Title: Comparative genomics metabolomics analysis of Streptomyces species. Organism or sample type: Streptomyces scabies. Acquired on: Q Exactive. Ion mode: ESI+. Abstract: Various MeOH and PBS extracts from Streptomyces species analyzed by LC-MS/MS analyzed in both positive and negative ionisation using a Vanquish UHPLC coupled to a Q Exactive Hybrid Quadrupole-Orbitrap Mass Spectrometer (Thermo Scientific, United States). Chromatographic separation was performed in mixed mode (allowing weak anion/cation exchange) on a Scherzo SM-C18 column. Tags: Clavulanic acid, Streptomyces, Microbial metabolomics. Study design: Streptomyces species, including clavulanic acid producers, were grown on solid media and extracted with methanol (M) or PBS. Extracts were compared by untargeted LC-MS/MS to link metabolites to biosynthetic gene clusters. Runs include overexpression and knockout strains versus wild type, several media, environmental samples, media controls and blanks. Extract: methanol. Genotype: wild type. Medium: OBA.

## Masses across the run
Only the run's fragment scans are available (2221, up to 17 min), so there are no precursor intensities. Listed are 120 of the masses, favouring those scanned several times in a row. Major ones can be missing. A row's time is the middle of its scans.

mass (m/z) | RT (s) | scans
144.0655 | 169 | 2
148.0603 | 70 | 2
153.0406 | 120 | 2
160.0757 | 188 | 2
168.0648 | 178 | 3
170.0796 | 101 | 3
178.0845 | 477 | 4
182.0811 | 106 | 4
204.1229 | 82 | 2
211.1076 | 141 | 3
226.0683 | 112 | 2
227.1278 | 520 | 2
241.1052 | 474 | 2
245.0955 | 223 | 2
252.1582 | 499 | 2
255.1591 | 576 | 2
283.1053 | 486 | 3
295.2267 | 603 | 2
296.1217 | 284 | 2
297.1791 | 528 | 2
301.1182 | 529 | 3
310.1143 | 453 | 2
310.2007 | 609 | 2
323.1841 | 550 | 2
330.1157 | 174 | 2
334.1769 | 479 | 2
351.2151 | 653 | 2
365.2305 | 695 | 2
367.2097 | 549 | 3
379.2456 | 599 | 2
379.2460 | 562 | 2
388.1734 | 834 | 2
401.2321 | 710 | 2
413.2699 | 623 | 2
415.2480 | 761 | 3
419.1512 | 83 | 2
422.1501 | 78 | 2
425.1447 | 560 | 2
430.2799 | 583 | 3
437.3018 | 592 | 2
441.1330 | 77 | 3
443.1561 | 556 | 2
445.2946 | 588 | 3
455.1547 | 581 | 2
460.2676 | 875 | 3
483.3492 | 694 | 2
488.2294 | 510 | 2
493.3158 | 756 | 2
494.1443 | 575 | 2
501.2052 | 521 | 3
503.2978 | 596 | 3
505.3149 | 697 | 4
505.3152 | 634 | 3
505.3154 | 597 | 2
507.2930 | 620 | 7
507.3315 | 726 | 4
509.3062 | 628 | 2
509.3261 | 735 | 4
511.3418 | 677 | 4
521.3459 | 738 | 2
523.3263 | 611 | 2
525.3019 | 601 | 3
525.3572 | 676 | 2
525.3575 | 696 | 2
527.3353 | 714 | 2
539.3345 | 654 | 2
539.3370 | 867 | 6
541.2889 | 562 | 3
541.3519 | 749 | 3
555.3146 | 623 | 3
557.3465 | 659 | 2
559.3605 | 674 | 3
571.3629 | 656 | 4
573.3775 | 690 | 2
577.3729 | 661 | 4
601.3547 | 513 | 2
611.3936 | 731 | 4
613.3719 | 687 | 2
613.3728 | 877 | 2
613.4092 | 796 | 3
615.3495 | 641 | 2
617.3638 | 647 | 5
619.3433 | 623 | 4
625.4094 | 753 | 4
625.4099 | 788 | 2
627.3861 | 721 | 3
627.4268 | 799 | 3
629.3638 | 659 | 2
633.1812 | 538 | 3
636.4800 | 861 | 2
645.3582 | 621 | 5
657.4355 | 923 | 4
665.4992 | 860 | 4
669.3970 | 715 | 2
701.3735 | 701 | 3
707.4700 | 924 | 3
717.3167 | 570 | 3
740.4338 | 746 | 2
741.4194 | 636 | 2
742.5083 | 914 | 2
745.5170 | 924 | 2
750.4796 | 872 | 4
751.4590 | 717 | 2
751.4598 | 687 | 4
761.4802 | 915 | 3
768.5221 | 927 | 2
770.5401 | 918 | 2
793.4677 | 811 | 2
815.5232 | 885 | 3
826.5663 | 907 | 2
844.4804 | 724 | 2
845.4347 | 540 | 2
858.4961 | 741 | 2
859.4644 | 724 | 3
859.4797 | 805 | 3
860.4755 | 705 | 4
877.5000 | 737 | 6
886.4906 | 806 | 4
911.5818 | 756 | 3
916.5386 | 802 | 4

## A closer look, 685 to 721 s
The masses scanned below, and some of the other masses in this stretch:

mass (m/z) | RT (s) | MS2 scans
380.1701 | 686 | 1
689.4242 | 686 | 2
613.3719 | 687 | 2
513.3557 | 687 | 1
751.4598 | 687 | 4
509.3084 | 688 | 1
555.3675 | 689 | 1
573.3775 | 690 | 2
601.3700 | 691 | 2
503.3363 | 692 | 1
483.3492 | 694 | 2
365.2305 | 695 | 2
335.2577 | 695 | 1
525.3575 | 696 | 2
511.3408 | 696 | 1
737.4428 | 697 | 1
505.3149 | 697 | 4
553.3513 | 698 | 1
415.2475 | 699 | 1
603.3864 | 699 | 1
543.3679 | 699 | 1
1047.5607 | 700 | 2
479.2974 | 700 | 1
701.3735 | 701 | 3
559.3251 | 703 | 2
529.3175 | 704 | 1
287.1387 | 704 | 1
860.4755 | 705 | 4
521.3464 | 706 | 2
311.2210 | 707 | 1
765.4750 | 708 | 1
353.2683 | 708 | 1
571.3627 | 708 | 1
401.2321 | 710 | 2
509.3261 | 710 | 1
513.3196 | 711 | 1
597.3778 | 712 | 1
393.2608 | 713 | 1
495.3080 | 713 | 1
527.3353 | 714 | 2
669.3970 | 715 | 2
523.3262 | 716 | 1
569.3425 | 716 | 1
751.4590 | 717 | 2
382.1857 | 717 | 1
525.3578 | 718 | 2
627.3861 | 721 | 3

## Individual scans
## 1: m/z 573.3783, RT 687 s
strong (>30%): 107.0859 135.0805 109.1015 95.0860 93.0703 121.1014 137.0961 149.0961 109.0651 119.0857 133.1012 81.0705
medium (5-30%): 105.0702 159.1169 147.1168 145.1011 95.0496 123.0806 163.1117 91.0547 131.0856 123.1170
Level 3: related to the [M+H-H2O]+ ion of alisol A 24-acetate, CC(=O)OC(C(O)CC(C)C1=C2CC(O)C3C4(C)CCC(=O)C(C)(C)C4CCC3(C)C2(C)CC1)C(C)(C)O, with +C2H2O2 (+58.0055 Da). (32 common, 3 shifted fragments) Ion formula C34H53O7+. The scaffold is a hypothesis.
Peak assignments: 163.1117: C11H15O+; 159.1169: C12H15+; 149.0961: C10H13O+; 147.1168: C11H15+; 145.1011: C11H13+; 137.0961: C9H13O+; 135.0805: C9H11O+; 133.1012: C10H13+; 131.0856: C10H11+; 123.1170: C9H15+; 123.0806: C8H11O+; 121.1014: C9H13+; 119.0857: C9H11+; 109.1015: C8H13+; 109.0651: C7H9O+; 107.0859: C8H11+; 105.0702: C8H9+; 95.0860: C7H11+; 93.0703: C7H9+; 91.0547: C7H7+; 81.0705: C6H9+

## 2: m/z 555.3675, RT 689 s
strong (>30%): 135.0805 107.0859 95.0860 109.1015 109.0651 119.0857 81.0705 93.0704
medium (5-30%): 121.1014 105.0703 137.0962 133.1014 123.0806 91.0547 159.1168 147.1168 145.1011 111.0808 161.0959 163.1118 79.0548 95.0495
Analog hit: Cucurbitacin IIb | CC(C)(O)CCC(=O)C(C)(O)C1C(O)CC2(C)C3CC=C4C(CC(O)C(O)C4(C)C)C3(C)C(=O)CC12C | [M+H-2H2O]+ | delta +70.0419 | +C4H6O. (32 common, 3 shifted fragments) That gives C34H51O6+. Treat the relationship as a lead only.
Peak assignments: 163.1118: C11H15O+; 161.0959: C11H13O+; 159.1168: C12H15+; 147.1168: C11H15+; 145.1011: C11H13+; 137.0962: C9H13O+; 135.0805: C9H11O+; 133.1014: C10H13+; 123.0806: C8H11O+; 121.1014: C9H13+; 119.0857: C9H11+; 111.0808: C7H11O+; 109.1015: C8H13+; 109.0651: C7H9O+; 107.0859: C8H11+; 105.0703: C8H9+; 95.0860: C7H11+; 95.0495: C6H7O+; 93.0704: C7H9+; 91.0547: C7H7+; 81.0705: C6H9+; 79.0548: C6H7+

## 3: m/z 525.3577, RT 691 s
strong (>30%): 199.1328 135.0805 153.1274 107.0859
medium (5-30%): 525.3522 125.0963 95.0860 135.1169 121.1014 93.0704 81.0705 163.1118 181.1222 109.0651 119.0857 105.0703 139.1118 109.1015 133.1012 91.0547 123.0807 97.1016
Composition C33H49O5+; not identified further.
Peak assignments: 525.3522: C33H49O5+ precursor; 199.1328: C11H19O3+; 181.1222: C11H17O2+; 163.1118: C11H15O+; 153.1274: C10H17O+; 139.1118: C9H15O+; 135.1169: C10H15+; 135.0805: C9H11O+; 133.1012: C10H13+; 125.0963: C8H13O+; 123.0807: C8H11O+; 121.1014: C9H13+; 119.0857: C9H11+; 109.1015: C8H13+; 109.0651: C7H9O+; 107.0859: C8H11+; 105.0703: C8H9+; 97.1016: C7H13+; 95.0860: C7H11+; 93.0704: C7H9+; 91.0547: C7H7+; 81.0705: C6H9+

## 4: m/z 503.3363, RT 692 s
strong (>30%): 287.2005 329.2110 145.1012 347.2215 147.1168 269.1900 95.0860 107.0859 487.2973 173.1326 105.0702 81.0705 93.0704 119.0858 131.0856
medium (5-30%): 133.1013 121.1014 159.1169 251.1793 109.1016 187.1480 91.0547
Composition C30H47O6+; not identified further.
Peak assignments: 347.2215: C21H31O4+; 329.2110: C21H29O3+; 287.2005: C19H27O2+; 269.1900: C19H25O+; 251.1793: C19H23+; 187.1480: C14H19+; 173.1326: C13H17+; 159.1169: C12H15+; 147.1168: C11H15+; 145.1012: C11H13+; 133.1013: C10H13+; 131.0856: C10H11+; 121.1014: C9H13+; 119.0858: C9H11+; 109.1016: C8H13+; 107.0859: C8H11+; 105.0702: C8H9+; 95.0860: C7H11+; 93.0704: C7H9+; 91.0547: C7H7+; 81.0705: C6H9+

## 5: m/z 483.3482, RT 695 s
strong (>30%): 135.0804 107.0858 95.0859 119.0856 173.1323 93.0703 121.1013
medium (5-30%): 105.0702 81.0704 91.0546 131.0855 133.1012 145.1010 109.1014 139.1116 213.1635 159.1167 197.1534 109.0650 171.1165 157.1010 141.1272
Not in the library, but it fragments like Enoxolone (CC1(C(=O)O)CCC2(C)CCC3(C)C(=C2C1)CC(=O)C1C2(C)CCC(O)C(C)(C)C2CCC13C) offset by +12.0000 = +C. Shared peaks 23, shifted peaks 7. Likely C31H46O4, observed as [M+H]+. Treat the relationship as a lead only.
Peak assignments: 173.1323: C13H17+; 171.1165: C13H15+; 159.1167: C12H15+; 157.1010: C12H13+; 145.1010: C11H13+; 135.0804: C9H11O+; 133.1012: C10H13+; 131.0855: C10H11+; 121.1013: C9H13+; 119.0856: C9H11+; 109.1014: C8H13+; 109.0650: C7H9O+; 107.0858: C8H11+; 105.0702: C8H9+; 95.0859: C7H11+; 93.0703: C7H9+; 91.0546: C7H7+; 81.0704: C6H9+

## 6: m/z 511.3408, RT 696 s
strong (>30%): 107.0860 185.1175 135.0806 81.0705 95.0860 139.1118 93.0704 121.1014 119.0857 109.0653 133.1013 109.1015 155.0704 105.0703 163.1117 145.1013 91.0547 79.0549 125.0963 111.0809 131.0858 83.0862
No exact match. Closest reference: Cucurbitacin IIb, CC(C)(O)CCC(=O)C(C)(O)C1C(O)CC2(C)C3CC=C4C(CC(O)C(O)C4(C)C)C3(C)C(=O)CC12C ([M+H-2H2O]+ 485.3262), shifted by +26.0157 (+C2H2). (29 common, 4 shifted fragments) That gives C32H47O5+. The formula is firmer than the structure.
Peak assignments: 163.1117: C11H15O+; 145.1013: C11H13+; 139.1118: C9H15O+; 135.0806: C9H11O+; 133.1013: C10H13+; 131.0858: C10H11+; 121.1014: C9H13+; 119.0857: C9H11+; 111.0809: C7H11O+; 109.1015: C8H13+; 109.0653: C7H9O+; 107.0860: C8H11+; 105.0703: C8H9+; 95.0860: C7H11+; 93.0704: C7H9+; 91.0547: C7H7+; 81.0705: C6H9+; 79.0549: C6H7+

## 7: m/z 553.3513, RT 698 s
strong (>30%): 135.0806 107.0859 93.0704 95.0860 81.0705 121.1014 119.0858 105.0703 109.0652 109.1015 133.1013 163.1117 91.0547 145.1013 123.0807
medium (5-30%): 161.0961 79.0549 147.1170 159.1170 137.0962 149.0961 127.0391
Composition C34H49O6+; not identified further.
Peak assignments: 163.1117: C11H15O+; 161.0961: C11H13O+; 159.1170: C12H15+; 149.0961: C10H13O+; 147.1170: C11H15+; 145.1013: C11H13+; 137.0962: C9H13O+; 135.0806: C9H11O+; 133.1013: C10H13+; 127.0391: C6H7O3+; 123.0807: C8H11O+; 121.1014: C9H13+; 119.0858: C9H11+; 109.1015: C8H13+; 109.0652: C7H9O+; 107.0859: C8H11+; 105.0703: C8H9+; 95.0860: C7H11+; 93.0704: C7H9+; 91.0547: C7H7+; 81.0705: C6H9+; 79.0549: C6H7+

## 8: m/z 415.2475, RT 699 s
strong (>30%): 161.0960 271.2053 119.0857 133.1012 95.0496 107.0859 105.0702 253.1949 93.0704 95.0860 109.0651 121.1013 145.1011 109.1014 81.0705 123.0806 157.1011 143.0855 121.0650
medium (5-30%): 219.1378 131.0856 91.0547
Composition C25H35O5+; not identified further.
Peak assignments: 271.2053: C19H27O+; 253.1949: C19H25+; 219.1378: C14H19O2+; 161.0960: C11H13O+; 157.1011: C12H13+; 145.1011: C11H13+; 143.0855: C11H11+; 133.1012: C10H13+; 131.0856: C10H11+; 123.0806: C8H11O+; 121.1013: C9H13+; 121.0650: C8H9O+; 119.0857: C9H11+; 109.1014: C8H13+; 109.0651: C7H9O+; 107.0859: C8H11+; 105.0702: C8H9+; 95.0860: C7H11+; 95.0496: C6H7O+; 93.0704: C7H9+; 91.0547: C7H7+; 81.0705: C6H9+

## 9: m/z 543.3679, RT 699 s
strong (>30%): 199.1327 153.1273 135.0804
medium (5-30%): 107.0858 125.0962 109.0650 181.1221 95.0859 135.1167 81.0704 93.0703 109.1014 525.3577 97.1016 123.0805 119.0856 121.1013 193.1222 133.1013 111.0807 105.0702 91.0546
Composition C33H51O6+; not identified further.
Peak assignments: 525.3577: C33H49O5+; 199.1327: C11H19O3+; 193.1222: C12H17O2+; 181.1221: C11H17O2+; 153.1273: C10H17O+; 135.1167: C10H15+; 135.0804: C9H11O+; 133.1013: C10H13+; 125.0962: C8H13O+; 123.0805: C8H11O+; 121.1013: C9H13+; 119.0856: C9H11+; 111.0807: C7H11O+; 109.1014: C8H13+; 109.0650: C7H9O+; 107.0858: C8H11+; 105.0702: C8H9+; 97.1016: C7H13+; 95.0859: C7H11+; 93.0703: C7H9+; 91.0546: C7H7+; 81.0704: C6H9+

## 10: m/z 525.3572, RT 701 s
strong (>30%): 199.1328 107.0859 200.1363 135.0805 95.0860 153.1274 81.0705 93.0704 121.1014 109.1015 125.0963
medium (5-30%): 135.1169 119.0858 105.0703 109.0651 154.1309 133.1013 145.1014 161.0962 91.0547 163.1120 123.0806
Composition C33H49O5+; not identified further.
Peak assignments: 199.1328: C11H19O3+; 163.1120: C11H15O+; 161.0962: C11H13O+; 153.1274: C10H17O+; 145.1014: C11H13+; 135.1169: C10H15+; 135.0805: C9H11O+; 133.1013: C10H13+; 125.0963: C8H13O+; 123.0806: C8H11O+; 121.1014: C9H13+; 119.0858: C9H11+; 109.1015: C8H13+; 109.0651: C7H9O+; 107.0859: C8H11+; 105.0703: C8H9+; 95.0860: C7H11+; 93.0704: C7H9+; 91.0547: C7H7+; 81.0705: C6H9+

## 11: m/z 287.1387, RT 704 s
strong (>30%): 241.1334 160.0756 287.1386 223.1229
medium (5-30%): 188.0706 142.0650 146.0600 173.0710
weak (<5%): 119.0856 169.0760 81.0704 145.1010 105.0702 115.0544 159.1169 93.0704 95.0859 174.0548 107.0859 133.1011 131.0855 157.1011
Ion C16H19N2O3+, likely [M+H]+ of C16H18N2O3; structure open.
Possible structures for C16H18N2O3 [M+H]+ (probability): Cc1cc(C(=O)NC(C(=O)O)C(C)C)nc2ccccc12 (in silico), p=15%; something else, p=85%
Peak assignments: 287.1386: C16H19N2O3+ precursor; 241.1334: C15H17N2O+; 223.1229: C15H15N2+; 188.0706: C11H10NO2+; 173.0710: C10H9N2O+; 169.0760: C11H9N2+; 160.0756: C10H10NO+; 146.0600: C9H8NO+; 142.0650: C10H8N+; 119.0856: C9H11+

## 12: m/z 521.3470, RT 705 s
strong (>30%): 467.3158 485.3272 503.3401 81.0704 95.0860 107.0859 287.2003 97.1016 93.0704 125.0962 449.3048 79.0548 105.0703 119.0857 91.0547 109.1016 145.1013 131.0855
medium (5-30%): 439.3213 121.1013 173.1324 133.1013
Composition C30H49O7+; not identified further.
Peak assignments: 485.3272: C30H45O5+; 467.3158: C30H43O4+; 449.3048: C30H41O3+; 439.3213: C29H43O3+; 287.2003: C19H27O2+; 173.1324: C13H17+; 145.1013: C11H13+; 133.1013: C10H13+; 131.0855: C10H11+; 125.0962: C8H13O+; 121.1013: C9H13+; 119.0857: C9H11+; 109.1016: C8H13+; 107.0859: C8H11+; 105.0703: C8H9+; 97.1016: C7H13+; 95.0860: C7H11+; 93.0704: C7H9+; 91.0547: C7H7+; 81.0704: C6H9+; 79.0548: C6H7+

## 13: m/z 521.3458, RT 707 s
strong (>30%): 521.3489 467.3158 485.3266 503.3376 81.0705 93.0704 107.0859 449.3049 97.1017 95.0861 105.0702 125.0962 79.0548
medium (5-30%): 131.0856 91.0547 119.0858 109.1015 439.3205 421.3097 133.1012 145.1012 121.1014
Composition C30H49O7+; not identified further.
Peak assignments: 521.3489: C30H49O7+ precursor; 503.3376: C30H47O6+; 485.3266: C30H45O5+; 467.3158: C30H43O4+; 449.3049: C30H41O3+; 439.3205: C29H43O3+; 421.3097: C29H41O2+; 145.1012: C11H13+; 133.1012: C10H13+; 131.0856: C10H11+; 125.0962: C8H13O+; 121.1014: C9H13+; 119.0858: C9H11+; 109.1015: C8H13+; 107.0859: C8H11+; 105.0702: C8H9+; 97.1017: C7H13+; 95.0861: C7H11+; 93.0704: C7H9+; 91.0547: C7H7+; 81.0705: C6H9+; 79.0548: C6H7+

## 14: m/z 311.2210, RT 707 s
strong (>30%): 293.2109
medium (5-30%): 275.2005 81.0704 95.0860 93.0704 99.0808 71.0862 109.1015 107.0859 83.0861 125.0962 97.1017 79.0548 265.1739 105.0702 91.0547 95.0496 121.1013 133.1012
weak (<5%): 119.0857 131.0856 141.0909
Composition C18H31O4+; not identified further.
Peak assignments: 293.2109: C18H29O3+; 275.2005: C18H27O2+; 141.0909: C8H13O2+; 133.1012: C10H13+; 131.0856: C10H11+; 125.0962: C8H13O+; 121.1013: C9H13+; 119.0857: C9H11+; 109.1015: C8H13+; 107.0859: C8H11+; 105.0702: C8H9+; 99.0808: C6H11O+; 97.1017: C7H13+; 95.0860: C7H11+; 95.0496: C6H7O+; 93.0704: C7H9+; 91.0547: C7H7+; 83.0861: C6H11+; 81.0704: C6H9+; 79.0548: C6H7+; 71.0862: C5H11+

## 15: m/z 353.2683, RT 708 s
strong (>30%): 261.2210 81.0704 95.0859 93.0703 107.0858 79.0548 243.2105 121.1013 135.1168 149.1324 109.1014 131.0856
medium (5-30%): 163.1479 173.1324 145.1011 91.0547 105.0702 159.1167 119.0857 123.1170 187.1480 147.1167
[M+H]+ of MG 18:3, C21H36O4.
Peak assignments: 261.2210: C18H29O+; 243.2105: C18H27+; 187.1480: C14H19+; 173.1324: C13H17+; 163.1479: C12H19+; 159.1167: C12H15+; 149.1324: C11H17+; 147.1167: C11H15+; 145.1011: C11H13+; 135.1168: C10H15+; 131.0856: C10H11+; 123.1170: C9H15+; 121.1013: C9H13+; 119.0857: C9H11+; 109.1014: C8H13+; 107.0858: C8H11+; 105.0702: C8H9+; 95.0859: C7H11+; 93.0703: C7H9+; 91.0547: C7H7+; 81.0704: C6H9+; 79.0548: C6H7+

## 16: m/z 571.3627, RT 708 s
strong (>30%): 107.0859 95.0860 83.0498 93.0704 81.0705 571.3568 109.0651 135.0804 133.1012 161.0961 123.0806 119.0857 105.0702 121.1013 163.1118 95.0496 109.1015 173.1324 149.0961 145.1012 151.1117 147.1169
Formula C34H50O7, ion [M+H]+. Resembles carbenoxolone (C1CC2C(C)(C)C(OC(=O)CCC(=O)O)CCC2(C)C2C(=O)C=C3C4CC(C)(C(=O)O)CCC4(C)CCC3(C)C12C) but not peak for peak; possibly an isomer.
Peak assignments: 173.1324: C13H17+; 163.1118: C11H15O+; 161.0961: C11H13O+; 149.0961: C10H13O+; 147.1169: C11H15+; 145.1012: C11H13+; 135.0804: C9H11O+; 133.1012: C10H13+; 123.0806: C8H11O+; 121.1013: C9H13+; 119.0857: C9H11+; 109.1015: C8H13+; 109.0651: C7H9O+; 107.0859: C8H11+; 105.0702: C8H9+; 95.0860: C7H11+; 95.0496: C6H7O+; 93.0704: C7H9+; 83.0498: C5H7O+; 81.0705: C6H9+

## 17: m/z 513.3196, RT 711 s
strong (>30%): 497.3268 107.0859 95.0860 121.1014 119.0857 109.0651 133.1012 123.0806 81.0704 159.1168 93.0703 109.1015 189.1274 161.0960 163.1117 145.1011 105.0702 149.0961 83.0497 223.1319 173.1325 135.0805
Level 3: related to the [M+H]+ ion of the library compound, CC1(C(=O)O)CCC2(C)CCC3(C)C(=C2C1)CC(=O)C1C2(C)CCC(=O)C(C)(C)C2CCC13C, with +CO2 (+43.9898 Da). 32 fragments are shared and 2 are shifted. Ion C31H45O6+, neutral C31H44O6. The formula is firmer than the structure.
Peak assignments: 173.1325: C13H17+; 163.1117: C11H15O+; 161.0960: C11H13O+; 159.1168: C12H15+; 149.0961: C10H13O+; 145.1011: C11H13+; 135.0805: C9H11O+; 133.1012: C10H13+; 123.0806: C8H11O+; 121.1014: C9H13+; 119.0857: C9H11+; 109.1015: C8H13+; 109.0651: C7H9O+; 107.0859: C8H11+; 105.0702: C8H9+; 95.0860: C7H11+; 93.0703: C7H9+; 83.0497: C5H7O+; 81.0704: C6H9+

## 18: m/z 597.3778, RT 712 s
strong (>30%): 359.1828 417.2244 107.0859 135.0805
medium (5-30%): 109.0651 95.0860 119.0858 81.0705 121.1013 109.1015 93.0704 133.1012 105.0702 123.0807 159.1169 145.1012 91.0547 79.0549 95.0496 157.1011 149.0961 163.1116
Low-mass fragments fit 163.1116 C11H15O+, 159.1169 C12H15+, 157.1011 C12H13+, 149.0961 C10H13O+, 145.1012 C11H13+, 135.0805 C9H11O+, 133.1012 C10H13+, 123.0807 C8H11O+, 121.1013 C9H13+, 119.0858 C9H11+, 109.1015 C8H13+, 109.0651 C7H9O+, 107.0859 C8H11+, 105.0702 C8H9+, 95.0860 C7H11+, 95.0496 C6H7O+, 93.0704 C7H9+, 91.0547 C7H7+, 81.0705 C6H9+.

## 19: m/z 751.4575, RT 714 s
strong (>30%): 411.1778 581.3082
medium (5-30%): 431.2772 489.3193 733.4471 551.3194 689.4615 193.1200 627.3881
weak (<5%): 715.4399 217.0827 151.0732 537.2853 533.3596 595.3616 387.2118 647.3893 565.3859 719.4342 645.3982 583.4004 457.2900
Formula only (level 4): C39H56F2N10O3, [M+H]+.
Peak assignments: 733.4471: C39H55F2N10O2+; 715.4399: C39H53F2N10O+; 689.4615: C37H57N10O3+; 627.3881: C34H47N10O2+; 551.3194: C32H41F2N4O2+; 411.1778: C25H25F2O3+; 193.1200: C8H13N6+

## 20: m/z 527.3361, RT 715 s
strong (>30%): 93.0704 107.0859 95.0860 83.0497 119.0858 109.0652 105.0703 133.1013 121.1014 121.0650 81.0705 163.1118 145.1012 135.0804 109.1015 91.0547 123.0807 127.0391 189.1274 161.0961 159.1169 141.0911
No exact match. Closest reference: Cucurbitacin IIb, CC(C)(O)CCC(=O)C(C)(O)C1C(O)CC2(C)C3CC=C4C(CC(O)C(O)C4(C)C)C3(C)C(=O)CC12C ([M+H-2H2O]+ 485.3262), shifted by +42.0106 (+C2H2O). 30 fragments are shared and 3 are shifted. That gives C32H47O6+. The scaffold is a hypothesis.
Peak assignments: 189.1274: C13H17O+; 163.1118: C11H15O+; 161.0961: C11H13O+; 159.1169: C12H15+; 145.1012: C11H13+; 135.0804: C9H11O+; 133.1013: C10H13+; 123.0807: C8H11O+; 121.1014: C9H13+; 121.0650: C8H9O+; 119.0858: C9H11+; 109.1015: C8H13+; 109.0652: C7H9O+; 107.0859: C8H11+; 105.0703: C8H9+; 95.0860: C7H11+; 93.0704: C7H9+; 91.0547: C7H7+; 83.0497: C5H7O+; 81.0705: C6H9+

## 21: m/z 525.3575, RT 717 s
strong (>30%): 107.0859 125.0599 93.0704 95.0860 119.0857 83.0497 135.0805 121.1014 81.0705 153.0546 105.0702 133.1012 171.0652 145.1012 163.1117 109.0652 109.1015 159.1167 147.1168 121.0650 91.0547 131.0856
Composition C33H49O5+; not identified further.
Peak assignments: 171.0652: C8H11O4+; 163.1117: C11H15O+; 159.1167: C12H15+; 153.0546: C8H9O3+; 147.1168: C11H15+; 145.1012: C11H13+; 135.0805: C9H11O+; 133.1012: C10H13+; 131.0856: C10H11+; 125.0599: C7H9O2+; 121.1014: C9H13+; 121.0650: C8H9O+; 119.0857: C9H11+; 109.1015: C8H13+; 109.0652: C7H9O+; 107.0859: C8H11+; 105.0702: C8H9+; 95.0860: C7H11+; 93.0704: C7H9+; 91.0547: C7H7+; 83.0497: C5H7O+; 81.0705: C6H9+

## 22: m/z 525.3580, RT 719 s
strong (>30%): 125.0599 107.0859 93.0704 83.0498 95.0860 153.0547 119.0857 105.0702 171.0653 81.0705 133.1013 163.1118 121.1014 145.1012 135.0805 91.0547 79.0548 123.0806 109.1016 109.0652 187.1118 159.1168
Composition C33H49O5+; not identified further.
Peak assignments: 187.1118: C13H15O+; 171.0653: C8H11O4+; 163.1118: C11H15O+; 159.1168: C12H15+; 153.0547: C8H9O3+; 145.1012: C11H13+; 135.0805: C9H11O+; 133.1013: C10H13+; 125.0599: C7H9O2+; 123.0806: C8H11O+; 121.1014: C9H13+; 119.0857: C9H11+; 109.1016: C8H13+; 109.0652: C7H9O+; 107.0859: C8H11+; 105.0702: C8H9+; 95.0860: C7H11+; 93.0704: C7H9+; 91.0547: C7H7+; 83.0498: C5H7O+; 81.0705: C6H9+; 79.0548: C6H7+

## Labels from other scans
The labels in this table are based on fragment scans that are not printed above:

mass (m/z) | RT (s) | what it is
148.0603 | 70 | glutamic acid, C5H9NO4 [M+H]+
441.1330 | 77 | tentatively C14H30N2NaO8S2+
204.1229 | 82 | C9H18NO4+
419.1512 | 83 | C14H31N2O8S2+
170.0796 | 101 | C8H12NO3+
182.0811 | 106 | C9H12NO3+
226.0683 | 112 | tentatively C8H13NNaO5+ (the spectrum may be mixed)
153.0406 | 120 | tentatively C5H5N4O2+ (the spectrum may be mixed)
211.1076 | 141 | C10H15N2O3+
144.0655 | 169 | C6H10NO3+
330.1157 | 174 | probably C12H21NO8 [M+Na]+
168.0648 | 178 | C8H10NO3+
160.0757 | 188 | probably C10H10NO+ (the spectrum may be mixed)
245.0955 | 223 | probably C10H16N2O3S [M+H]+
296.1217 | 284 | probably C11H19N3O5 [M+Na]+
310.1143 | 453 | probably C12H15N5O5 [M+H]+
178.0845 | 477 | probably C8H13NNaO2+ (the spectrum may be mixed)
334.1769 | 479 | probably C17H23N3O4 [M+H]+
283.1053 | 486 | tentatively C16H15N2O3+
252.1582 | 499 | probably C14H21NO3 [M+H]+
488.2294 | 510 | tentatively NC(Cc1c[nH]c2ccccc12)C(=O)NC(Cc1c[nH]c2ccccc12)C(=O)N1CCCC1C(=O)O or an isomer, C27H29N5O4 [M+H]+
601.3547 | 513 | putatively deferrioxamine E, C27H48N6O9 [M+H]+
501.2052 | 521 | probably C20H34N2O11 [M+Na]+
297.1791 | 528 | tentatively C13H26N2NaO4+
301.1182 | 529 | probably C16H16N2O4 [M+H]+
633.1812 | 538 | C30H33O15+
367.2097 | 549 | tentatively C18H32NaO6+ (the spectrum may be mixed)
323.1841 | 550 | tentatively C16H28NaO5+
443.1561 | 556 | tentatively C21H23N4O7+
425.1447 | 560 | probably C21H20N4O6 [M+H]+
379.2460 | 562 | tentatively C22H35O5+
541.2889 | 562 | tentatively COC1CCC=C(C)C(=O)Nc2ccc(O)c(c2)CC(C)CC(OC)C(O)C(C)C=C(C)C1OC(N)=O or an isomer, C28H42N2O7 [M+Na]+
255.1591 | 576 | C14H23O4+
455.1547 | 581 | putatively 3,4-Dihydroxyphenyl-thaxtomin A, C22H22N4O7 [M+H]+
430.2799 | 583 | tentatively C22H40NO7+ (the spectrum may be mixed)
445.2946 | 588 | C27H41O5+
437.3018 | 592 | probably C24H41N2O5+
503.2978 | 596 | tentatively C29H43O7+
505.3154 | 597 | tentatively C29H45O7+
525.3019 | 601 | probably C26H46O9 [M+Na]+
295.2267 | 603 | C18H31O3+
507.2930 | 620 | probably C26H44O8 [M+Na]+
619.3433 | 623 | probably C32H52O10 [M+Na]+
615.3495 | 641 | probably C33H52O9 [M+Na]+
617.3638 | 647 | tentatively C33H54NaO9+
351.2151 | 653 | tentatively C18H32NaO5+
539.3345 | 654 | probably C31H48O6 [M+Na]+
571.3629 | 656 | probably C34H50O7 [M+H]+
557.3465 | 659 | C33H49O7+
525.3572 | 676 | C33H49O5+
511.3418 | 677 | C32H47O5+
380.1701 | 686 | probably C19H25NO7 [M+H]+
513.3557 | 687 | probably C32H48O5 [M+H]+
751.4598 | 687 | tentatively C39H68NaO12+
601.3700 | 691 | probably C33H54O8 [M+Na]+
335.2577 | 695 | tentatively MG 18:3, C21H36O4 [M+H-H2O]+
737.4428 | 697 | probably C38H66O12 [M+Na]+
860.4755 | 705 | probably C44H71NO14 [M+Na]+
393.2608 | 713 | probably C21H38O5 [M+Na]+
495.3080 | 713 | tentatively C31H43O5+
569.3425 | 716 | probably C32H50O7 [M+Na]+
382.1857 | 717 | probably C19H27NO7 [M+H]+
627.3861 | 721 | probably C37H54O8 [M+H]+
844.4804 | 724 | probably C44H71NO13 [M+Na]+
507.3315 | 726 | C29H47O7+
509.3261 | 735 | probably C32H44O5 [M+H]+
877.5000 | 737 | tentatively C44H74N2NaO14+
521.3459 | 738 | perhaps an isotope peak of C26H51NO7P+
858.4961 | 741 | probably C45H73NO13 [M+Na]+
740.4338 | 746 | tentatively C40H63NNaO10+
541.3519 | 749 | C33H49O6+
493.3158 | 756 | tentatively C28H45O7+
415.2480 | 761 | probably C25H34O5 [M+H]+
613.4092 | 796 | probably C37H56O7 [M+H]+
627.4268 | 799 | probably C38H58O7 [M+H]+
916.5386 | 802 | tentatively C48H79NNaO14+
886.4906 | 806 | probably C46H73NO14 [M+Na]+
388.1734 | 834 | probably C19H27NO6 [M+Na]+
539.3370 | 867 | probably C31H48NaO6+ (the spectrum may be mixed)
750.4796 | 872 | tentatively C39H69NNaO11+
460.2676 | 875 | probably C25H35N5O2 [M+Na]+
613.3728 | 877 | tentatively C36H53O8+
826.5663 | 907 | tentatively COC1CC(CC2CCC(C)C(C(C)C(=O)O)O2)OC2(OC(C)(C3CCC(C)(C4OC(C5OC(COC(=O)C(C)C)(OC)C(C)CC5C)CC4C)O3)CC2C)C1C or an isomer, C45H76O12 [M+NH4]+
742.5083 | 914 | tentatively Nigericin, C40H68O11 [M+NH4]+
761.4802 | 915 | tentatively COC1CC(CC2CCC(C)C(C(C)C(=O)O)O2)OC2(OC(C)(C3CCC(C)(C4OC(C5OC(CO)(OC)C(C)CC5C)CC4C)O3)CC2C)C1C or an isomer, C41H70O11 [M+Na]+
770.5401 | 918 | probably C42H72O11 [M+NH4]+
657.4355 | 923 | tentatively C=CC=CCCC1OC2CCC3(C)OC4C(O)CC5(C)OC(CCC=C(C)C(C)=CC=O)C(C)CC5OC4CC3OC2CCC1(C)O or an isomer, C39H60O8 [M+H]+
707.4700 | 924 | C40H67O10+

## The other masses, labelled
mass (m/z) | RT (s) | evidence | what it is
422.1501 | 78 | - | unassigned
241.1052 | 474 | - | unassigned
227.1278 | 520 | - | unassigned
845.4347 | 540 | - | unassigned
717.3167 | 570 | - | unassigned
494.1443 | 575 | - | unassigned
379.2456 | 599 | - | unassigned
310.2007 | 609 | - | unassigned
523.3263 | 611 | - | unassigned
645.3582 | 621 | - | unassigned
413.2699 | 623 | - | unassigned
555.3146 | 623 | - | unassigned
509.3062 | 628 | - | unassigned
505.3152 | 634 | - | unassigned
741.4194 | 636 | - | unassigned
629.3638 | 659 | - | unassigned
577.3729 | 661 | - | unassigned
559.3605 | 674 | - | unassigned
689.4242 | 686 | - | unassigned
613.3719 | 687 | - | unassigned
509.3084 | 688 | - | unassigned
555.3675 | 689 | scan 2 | C34H51O6+
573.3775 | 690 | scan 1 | C34H53O7+
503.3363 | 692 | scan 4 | C30H47O6+
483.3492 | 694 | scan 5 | probably C31H46O4 [M+H]+
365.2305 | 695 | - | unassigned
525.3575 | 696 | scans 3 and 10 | C33H49O5+
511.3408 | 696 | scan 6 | C32H47O5+
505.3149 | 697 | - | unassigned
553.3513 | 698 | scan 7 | C34H49O6+
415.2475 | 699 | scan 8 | C25H35O5+
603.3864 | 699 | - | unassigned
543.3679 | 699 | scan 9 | C33H51O6+
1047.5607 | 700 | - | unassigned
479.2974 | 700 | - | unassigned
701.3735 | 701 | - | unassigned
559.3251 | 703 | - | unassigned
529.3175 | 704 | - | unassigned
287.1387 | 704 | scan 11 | probably C16H18N2O3 [M+H]+
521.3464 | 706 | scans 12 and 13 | C30H49O7+
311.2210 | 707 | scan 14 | C18H31O4+
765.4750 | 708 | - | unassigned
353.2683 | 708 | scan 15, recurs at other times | MG 18:3, C21H36O4 [M+H]+ (perhaps background, or a peak's tail)
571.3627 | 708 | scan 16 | tentatively carbenoxolone or an isomer, C34H50O7 [M+H]+
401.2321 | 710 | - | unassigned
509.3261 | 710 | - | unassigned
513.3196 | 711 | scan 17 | probably C31H44O6 [M+H]+
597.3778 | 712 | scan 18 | unassigned
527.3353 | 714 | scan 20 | C32H47O6+
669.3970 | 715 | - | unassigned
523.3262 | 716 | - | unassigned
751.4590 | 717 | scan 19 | probably C39H56F2N10O3 [M+H]+
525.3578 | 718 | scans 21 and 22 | C33H49O5+
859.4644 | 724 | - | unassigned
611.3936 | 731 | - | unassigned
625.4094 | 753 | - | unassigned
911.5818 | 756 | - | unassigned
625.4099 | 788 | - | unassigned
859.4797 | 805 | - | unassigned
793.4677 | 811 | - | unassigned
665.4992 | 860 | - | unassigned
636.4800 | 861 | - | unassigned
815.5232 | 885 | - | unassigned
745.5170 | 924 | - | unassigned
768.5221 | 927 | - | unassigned